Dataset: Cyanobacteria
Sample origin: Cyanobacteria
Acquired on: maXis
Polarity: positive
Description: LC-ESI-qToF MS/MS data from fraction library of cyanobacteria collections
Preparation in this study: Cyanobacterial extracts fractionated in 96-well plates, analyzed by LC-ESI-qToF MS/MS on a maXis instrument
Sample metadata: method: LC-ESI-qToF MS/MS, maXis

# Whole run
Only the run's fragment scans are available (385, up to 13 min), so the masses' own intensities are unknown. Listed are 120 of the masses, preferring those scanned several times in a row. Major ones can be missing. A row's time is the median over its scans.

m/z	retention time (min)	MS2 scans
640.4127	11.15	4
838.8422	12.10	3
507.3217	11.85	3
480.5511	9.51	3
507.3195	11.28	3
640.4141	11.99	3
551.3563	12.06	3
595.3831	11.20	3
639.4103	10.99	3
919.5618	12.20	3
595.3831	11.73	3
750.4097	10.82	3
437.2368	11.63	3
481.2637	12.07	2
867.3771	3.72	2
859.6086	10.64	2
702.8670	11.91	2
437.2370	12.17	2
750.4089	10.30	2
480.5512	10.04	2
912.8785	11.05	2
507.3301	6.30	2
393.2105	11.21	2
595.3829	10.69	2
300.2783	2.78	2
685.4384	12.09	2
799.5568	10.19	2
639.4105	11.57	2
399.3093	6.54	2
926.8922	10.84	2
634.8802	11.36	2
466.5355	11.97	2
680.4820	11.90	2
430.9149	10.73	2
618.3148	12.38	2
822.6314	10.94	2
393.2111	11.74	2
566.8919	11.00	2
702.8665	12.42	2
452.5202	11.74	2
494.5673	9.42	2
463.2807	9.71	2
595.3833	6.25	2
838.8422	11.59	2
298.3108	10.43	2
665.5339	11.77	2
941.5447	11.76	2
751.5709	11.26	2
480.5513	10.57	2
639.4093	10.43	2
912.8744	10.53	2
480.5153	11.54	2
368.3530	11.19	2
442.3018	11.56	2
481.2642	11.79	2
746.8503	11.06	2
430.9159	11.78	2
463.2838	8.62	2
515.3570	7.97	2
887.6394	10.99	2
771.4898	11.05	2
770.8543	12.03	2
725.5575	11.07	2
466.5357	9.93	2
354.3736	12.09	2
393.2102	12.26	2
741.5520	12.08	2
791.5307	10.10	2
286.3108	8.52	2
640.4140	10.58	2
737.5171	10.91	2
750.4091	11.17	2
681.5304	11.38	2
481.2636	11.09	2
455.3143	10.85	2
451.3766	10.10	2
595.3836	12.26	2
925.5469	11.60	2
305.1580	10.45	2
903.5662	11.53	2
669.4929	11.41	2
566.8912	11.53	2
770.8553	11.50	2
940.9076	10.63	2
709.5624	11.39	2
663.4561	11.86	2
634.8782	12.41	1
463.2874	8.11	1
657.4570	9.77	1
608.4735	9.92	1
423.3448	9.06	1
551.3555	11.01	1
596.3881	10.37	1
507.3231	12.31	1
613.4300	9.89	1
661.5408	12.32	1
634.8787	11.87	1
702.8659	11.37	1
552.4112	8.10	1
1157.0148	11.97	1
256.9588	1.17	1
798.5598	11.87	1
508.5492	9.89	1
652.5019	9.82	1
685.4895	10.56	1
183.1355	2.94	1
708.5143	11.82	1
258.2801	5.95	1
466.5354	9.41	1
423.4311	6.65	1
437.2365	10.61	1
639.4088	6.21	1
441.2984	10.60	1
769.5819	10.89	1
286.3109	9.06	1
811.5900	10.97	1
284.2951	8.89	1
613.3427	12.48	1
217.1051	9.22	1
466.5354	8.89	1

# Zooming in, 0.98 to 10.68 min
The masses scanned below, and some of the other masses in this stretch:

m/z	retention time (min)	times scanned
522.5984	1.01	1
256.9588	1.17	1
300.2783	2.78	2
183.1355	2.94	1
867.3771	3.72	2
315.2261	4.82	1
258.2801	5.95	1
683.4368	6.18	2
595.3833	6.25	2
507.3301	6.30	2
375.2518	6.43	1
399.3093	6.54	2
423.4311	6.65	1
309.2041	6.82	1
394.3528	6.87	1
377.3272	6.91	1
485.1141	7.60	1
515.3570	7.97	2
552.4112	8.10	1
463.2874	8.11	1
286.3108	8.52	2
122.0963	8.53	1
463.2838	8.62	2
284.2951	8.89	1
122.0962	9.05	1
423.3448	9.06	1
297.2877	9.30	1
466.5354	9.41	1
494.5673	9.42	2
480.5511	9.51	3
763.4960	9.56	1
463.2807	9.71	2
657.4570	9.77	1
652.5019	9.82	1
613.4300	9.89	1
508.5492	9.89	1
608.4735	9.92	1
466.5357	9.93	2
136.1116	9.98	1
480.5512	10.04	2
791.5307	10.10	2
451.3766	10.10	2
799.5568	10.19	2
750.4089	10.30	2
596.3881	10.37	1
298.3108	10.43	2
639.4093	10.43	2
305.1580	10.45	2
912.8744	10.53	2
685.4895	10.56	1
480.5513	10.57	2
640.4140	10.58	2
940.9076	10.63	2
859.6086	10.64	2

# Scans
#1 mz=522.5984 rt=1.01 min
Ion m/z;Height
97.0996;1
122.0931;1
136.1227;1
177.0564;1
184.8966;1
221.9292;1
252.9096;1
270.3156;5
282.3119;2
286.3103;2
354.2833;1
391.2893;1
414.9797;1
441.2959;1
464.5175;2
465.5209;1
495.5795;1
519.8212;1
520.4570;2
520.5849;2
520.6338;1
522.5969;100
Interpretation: Ion formula probably C36H76N+.

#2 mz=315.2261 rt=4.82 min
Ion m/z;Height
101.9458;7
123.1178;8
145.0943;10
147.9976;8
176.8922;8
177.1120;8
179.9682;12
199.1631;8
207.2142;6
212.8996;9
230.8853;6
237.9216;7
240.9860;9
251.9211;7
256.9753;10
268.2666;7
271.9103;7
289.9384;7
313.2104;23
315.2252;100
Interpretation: Ion formula probably C14H32N2NaO4+. Another ion of the same compound would help confirm this.

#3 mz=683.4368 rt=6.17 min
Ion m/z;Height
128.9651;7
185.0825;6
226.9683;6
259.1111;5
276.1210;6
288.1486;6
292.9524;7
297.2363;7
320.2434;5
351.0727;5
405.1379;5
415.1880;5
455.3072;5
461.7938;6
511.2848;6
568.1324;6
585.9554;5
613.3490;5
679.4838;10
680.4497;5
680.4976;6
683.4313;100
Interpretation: Ion formula probably C35H64NaO11+. Another ion of the same compound would help confirm this.

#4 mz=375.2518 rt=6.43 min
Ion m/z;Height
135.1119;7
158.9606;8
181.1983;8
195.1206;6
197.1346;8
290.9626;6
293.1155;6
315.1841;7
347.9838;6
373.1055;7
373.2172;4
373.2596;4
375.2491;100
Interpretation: Ion formula probably C21H36NaO4+. Another ion of the same compound would help confirm this.

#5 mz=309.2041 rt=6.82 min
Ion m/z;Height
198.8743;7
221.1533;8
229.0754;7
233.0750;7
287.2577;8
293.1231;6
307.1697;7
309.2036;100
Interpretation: Ion formula probably C16H30NaO4+.

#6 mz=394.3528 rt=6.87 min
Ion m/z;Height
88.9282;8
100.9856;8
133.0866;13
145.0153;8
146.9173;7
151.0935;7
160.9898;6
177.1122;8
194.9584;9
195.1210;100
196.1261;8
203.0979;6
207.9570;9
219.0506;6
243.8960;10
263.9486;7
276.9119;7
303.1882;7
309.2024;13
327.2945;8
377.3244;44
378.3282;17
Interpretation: Likely formula C21H44O5 ([M+NH4]+, ion C21H48NO5+). Class: Organooxygen compounds.
Chance of each structure for C21H44O5 [M+NH4]+:
  2-[2-[2-(2-tridecoxyethoxy)ethoxy]ethoxy]ethanol, CCCCCCCCCCCCCOCCOCCOCCOCCO, p=0.38
  other, p=0.62
Peak formulas, by exact mass:
  377.3244 = C21H45O5+ loss of NH3
  195.1210 = C8H19O5+

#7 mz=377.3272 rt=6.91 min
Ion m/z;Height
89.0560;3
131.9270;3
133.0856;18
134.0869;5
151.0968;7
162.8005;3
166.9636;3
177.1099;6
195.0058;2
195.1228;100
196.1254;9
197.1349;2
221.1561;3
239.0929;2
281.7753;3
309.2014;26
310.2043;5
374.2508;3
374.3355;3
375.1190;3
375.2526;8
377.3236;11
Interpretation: Appears at about the same time as scan 6, and the two masses fit one molecule, C21H44O5, as [M+NH4]+ there and [M+H]+ here. The ion is then C21H45O5+.
Peak formulas, by exact mass:
  377.3236 = C21H45O5+ (precursor)
  195.1228 = C8H19O5+
  151.0968 = C6H15O4+

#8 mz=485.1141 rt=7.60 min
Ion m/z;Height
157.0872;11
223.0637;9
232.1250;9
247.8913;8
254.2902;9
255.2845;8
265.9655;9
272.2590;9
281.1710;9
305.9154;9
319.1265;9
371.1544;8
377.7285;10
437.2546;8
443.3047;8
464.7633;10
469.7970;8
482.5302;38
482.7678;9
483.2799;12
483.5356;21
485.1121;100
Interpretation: Ion formula probably C23H21F3N2NaO3S+. Another ion of the same compound would help confirm this.

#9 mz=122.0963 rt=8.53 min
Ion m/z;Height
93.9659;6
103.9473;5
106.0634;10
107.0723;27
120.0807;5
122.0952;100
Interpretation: Likely formula C8H11N ([M+H]+, ion C8H12N+).
Chance of each structure for C8H11N [M+H]+:
  N,N-Dimethylaniline, CN(C)c1ccccc1, p=0.37
  2,4,6-Trimethylpyridine, Cc1cc(C)nc(C)c1, p=0.05
  other, p=0.58
Peak formulas, by exact mass:
  122.0952 = C8H12N+ (precursor)
  106.0634 = C7H8N+ loss of CH4

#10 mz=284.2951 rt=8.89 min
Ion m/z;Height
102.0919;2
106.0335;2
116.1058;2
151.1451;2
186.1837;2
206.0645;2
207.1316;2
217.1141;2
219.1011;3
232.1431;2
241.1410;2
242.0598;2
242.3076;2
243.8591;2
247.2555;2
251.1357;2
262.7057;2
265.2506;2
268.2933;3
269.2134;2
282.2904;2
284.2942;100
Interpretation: Ion formula probably C18H38NO+.

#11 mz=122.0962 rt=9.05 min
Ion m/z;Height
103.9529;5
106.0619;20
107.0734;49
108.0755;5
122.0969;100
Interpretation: Likely formula C8H11N ([M+H]+, ion C8H12N+).
Chance of each structure for C8H11N [M+H]+:
  N,N-Dimethylaniline, CN(C)c1ccccc1, p=0.11
  5-Ethyl-2-methylpyridine, CCc1ccc(C)nc1, p=0.05
  other, p=0.84

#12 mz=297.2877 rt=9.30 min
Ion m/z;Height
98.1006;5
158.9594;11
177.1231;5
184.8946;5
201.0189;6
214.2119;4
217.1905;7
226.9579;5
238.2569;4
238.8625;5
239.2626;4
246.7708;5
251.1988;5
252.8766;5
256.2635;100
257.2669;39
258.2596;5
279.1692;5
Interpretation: Ion formula probably C18H37N2O+. A better scan would help confirm this.
Peak formulas, by exact mass:
  256.2635 = C16H34NO+ loss of C2H3N

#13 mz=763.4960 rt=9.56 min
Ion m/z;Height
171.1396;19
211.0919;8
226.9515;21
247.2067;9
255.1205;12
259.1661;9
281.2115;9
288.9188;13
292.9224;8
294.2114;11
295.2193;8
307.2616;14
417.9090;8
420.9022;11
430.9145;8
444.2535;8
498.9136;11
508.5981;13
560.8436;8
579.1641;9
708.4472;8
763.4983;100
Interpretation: Ion formula probably C38H76KO12+. Another ion of the same compound would help confirm this.

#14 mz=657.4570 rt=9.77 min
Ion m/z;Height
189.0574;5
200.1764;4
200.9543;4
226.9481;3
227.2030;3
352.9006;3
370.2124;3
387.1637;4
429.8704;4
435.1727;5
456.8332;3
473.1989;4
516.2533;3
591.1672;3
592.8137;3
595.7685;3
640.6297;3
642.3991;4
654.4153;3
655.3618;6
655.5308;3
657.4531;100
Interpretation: Ion formula C34H66NaO10+; adduct and structure open. Another ion of the same compound would help confirm this.

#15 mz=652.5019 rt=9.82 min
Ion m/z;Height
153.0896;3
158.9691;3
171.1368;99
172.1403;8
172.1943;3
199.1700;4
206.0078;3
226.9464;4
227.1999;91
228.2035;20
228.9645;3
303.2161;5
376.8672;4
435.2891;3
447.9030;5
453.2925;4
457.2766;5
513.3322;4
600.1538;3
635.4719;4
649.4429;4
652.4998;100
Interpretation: Tentatively CCCCCCCCCCCC(=O)OCCOCCOCCOCCOCCOCCOCCOC(=O)CCCCCCC or a related isomer (C34H66O10, [M+NH4]+). Class: Fatty Acyls.
Peak formulas, by exact mass:
  652.4998 = C34H70NO10+ (precursor)
  303.2161 = C16H31O5+
  227.1999 = C14H27O2+
  171.1368 = C10H19O2+

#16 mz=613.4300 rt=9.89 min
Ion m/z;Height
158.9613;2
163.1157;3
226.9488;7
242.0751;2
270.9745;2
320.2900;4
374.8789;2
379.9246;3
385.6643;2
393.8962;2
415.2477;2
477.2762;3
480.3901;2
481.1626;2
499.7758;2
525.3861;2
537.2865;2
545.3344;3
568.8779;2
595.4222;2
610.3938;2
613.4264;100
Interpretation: Ion formula probably C32H62NaO9+. Another ion of the same compound would help confirm this.

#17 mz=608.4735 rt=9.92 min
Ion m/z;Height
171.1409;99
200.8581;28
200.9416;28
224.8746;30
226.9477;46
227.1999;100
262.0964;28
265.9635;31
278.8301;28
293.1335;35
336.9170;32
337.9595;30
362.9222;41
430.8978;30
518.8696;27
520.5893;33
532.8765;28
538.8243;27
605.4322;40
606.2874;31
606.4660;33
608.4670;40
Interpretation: Ion formula C32H66NO9+; adduct and structure open. A better scan would help confirm this. Much of the strong signal is not assigned to this ion.

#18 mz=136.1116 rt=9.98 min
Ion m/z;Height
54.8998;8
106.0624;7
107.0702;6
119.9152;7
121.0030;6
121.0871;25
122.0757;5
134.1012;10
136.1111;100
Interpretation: Ion formula probably C9H14N+.

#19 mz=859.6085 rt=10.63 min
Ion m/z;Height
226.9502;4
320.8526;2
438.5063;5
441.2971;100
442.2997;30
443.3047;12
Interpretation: Ion formula C52H84NaO8+; adduct and structure open. Class: Benzene and substituted derivatives.

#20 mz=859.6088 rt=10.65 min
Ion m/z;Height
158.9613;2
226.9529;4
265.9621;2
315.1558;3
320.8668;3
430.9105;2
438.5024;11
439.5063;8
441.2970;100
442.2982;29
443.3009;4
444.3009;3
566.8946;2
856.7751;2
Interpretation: Ion formula C52H84NaO8+; adduct and structure open. Class: Benzene and substituted derivatives.

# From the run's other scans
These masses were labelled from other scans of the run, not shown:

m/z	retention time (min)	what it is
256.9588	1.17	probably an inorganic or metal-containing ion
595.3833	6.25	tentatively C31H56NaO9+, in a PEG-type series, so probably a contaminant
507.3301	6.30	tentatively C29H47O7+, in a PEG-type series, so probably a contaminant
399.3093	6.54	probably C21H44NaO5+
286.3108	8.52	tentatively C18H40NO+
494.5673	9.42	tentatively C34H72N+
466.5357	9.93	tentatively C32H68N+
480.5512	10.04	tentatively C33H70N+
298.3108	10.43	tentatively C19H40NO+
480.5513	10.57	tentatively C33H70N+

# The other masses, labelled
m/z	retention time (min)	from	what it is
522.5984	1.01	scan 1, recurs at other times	tentatively C36H76N+ (perhaps background, or a peak's tail)
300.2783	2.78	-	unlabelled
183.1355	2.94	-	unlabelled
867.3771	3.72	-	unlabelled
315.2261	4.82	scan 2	tentatively C14H32N2NaO4+
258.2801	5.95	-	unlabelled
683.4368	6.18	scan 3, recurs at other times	tentatively C35H64NaO11+ (perhaps background, or a peak's tail)
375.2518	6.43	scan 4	tentatively C21H36NaO4+, in a PEG-type series, so probably a contaminant
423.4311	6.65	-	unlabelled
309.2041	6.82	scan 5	tentatively C16H30NaO4+
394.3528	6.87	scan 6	probably C21H44O5 [M+NH4]+
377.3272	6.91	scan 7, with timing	probably [M+H]+ of the molecule that gives 394.3528 (C21H44O5)
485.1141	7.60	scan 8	tentatively C23H21F3N2NaO3S+
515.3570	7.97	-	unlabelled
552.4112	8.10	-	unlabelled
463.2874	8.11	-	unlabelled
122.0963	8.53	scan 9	probably C8H11N [M+H]+
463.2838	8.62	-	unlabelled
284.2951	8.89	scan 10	tentatively C18H38NO+
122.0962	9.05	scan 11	probably C8H11N [M+H]+
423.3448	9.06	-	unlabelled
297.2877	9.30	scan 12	tentatively C18H37N2O+
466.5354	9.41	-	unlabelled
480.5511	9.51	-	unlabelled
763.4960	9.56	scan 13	tentatively C38H76KO12+
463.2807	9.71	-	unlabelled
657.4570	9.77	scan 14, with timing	probably [M+Na]+ of the molecule that gives 652.5019 (C34H66O10), usually a lab contaminant
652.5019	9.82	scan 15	tentatively CCCCCCCCCCCC(=O)OCCOCCOCCOCCOCCOCCOCCOC(=O)CCCCCCC or an isomer, C34H66O10 [M+NH4]+, usually a lab contaminant
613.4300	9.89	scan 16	tentatively C32H62NaO9+
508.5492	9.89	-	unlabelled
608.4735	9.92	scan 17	probably C32H66NO9+ (the spectrum may be mixed)
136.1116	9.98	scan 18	tentatively C9H14N+
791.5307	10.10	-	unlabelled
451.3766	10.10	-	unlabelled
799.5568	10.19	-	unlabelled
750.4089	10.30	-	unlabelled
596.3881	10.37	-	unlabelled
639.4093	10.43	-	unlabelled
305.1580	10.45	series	probably a PEG-type polymer or detergent, one of a series 44.026 Da apart in neutral mass
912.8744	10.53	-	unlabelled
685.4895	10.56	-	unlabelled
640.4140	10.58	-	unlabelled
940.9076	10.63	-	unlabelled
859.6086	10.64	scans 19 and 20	C52H84NaO8+

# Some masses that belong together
- At 6.87 min, 2 masses probably come from one molecule, C21H44O5: 394.3528 [M+NH4]+ and 377.3272 [M+H]+.
- At 9.82 min, 2 masses probably come from one molecule, tentatively CCCCCCCCCCCC(=O)OCCOCCOCCOCCOCCOCCOCCOC(=O)CCCCCCC or an isomer (C34H66O10), usually a lab contaminant: 652.5019 [M+NH4]+ and 657.4570 [M+Na]+.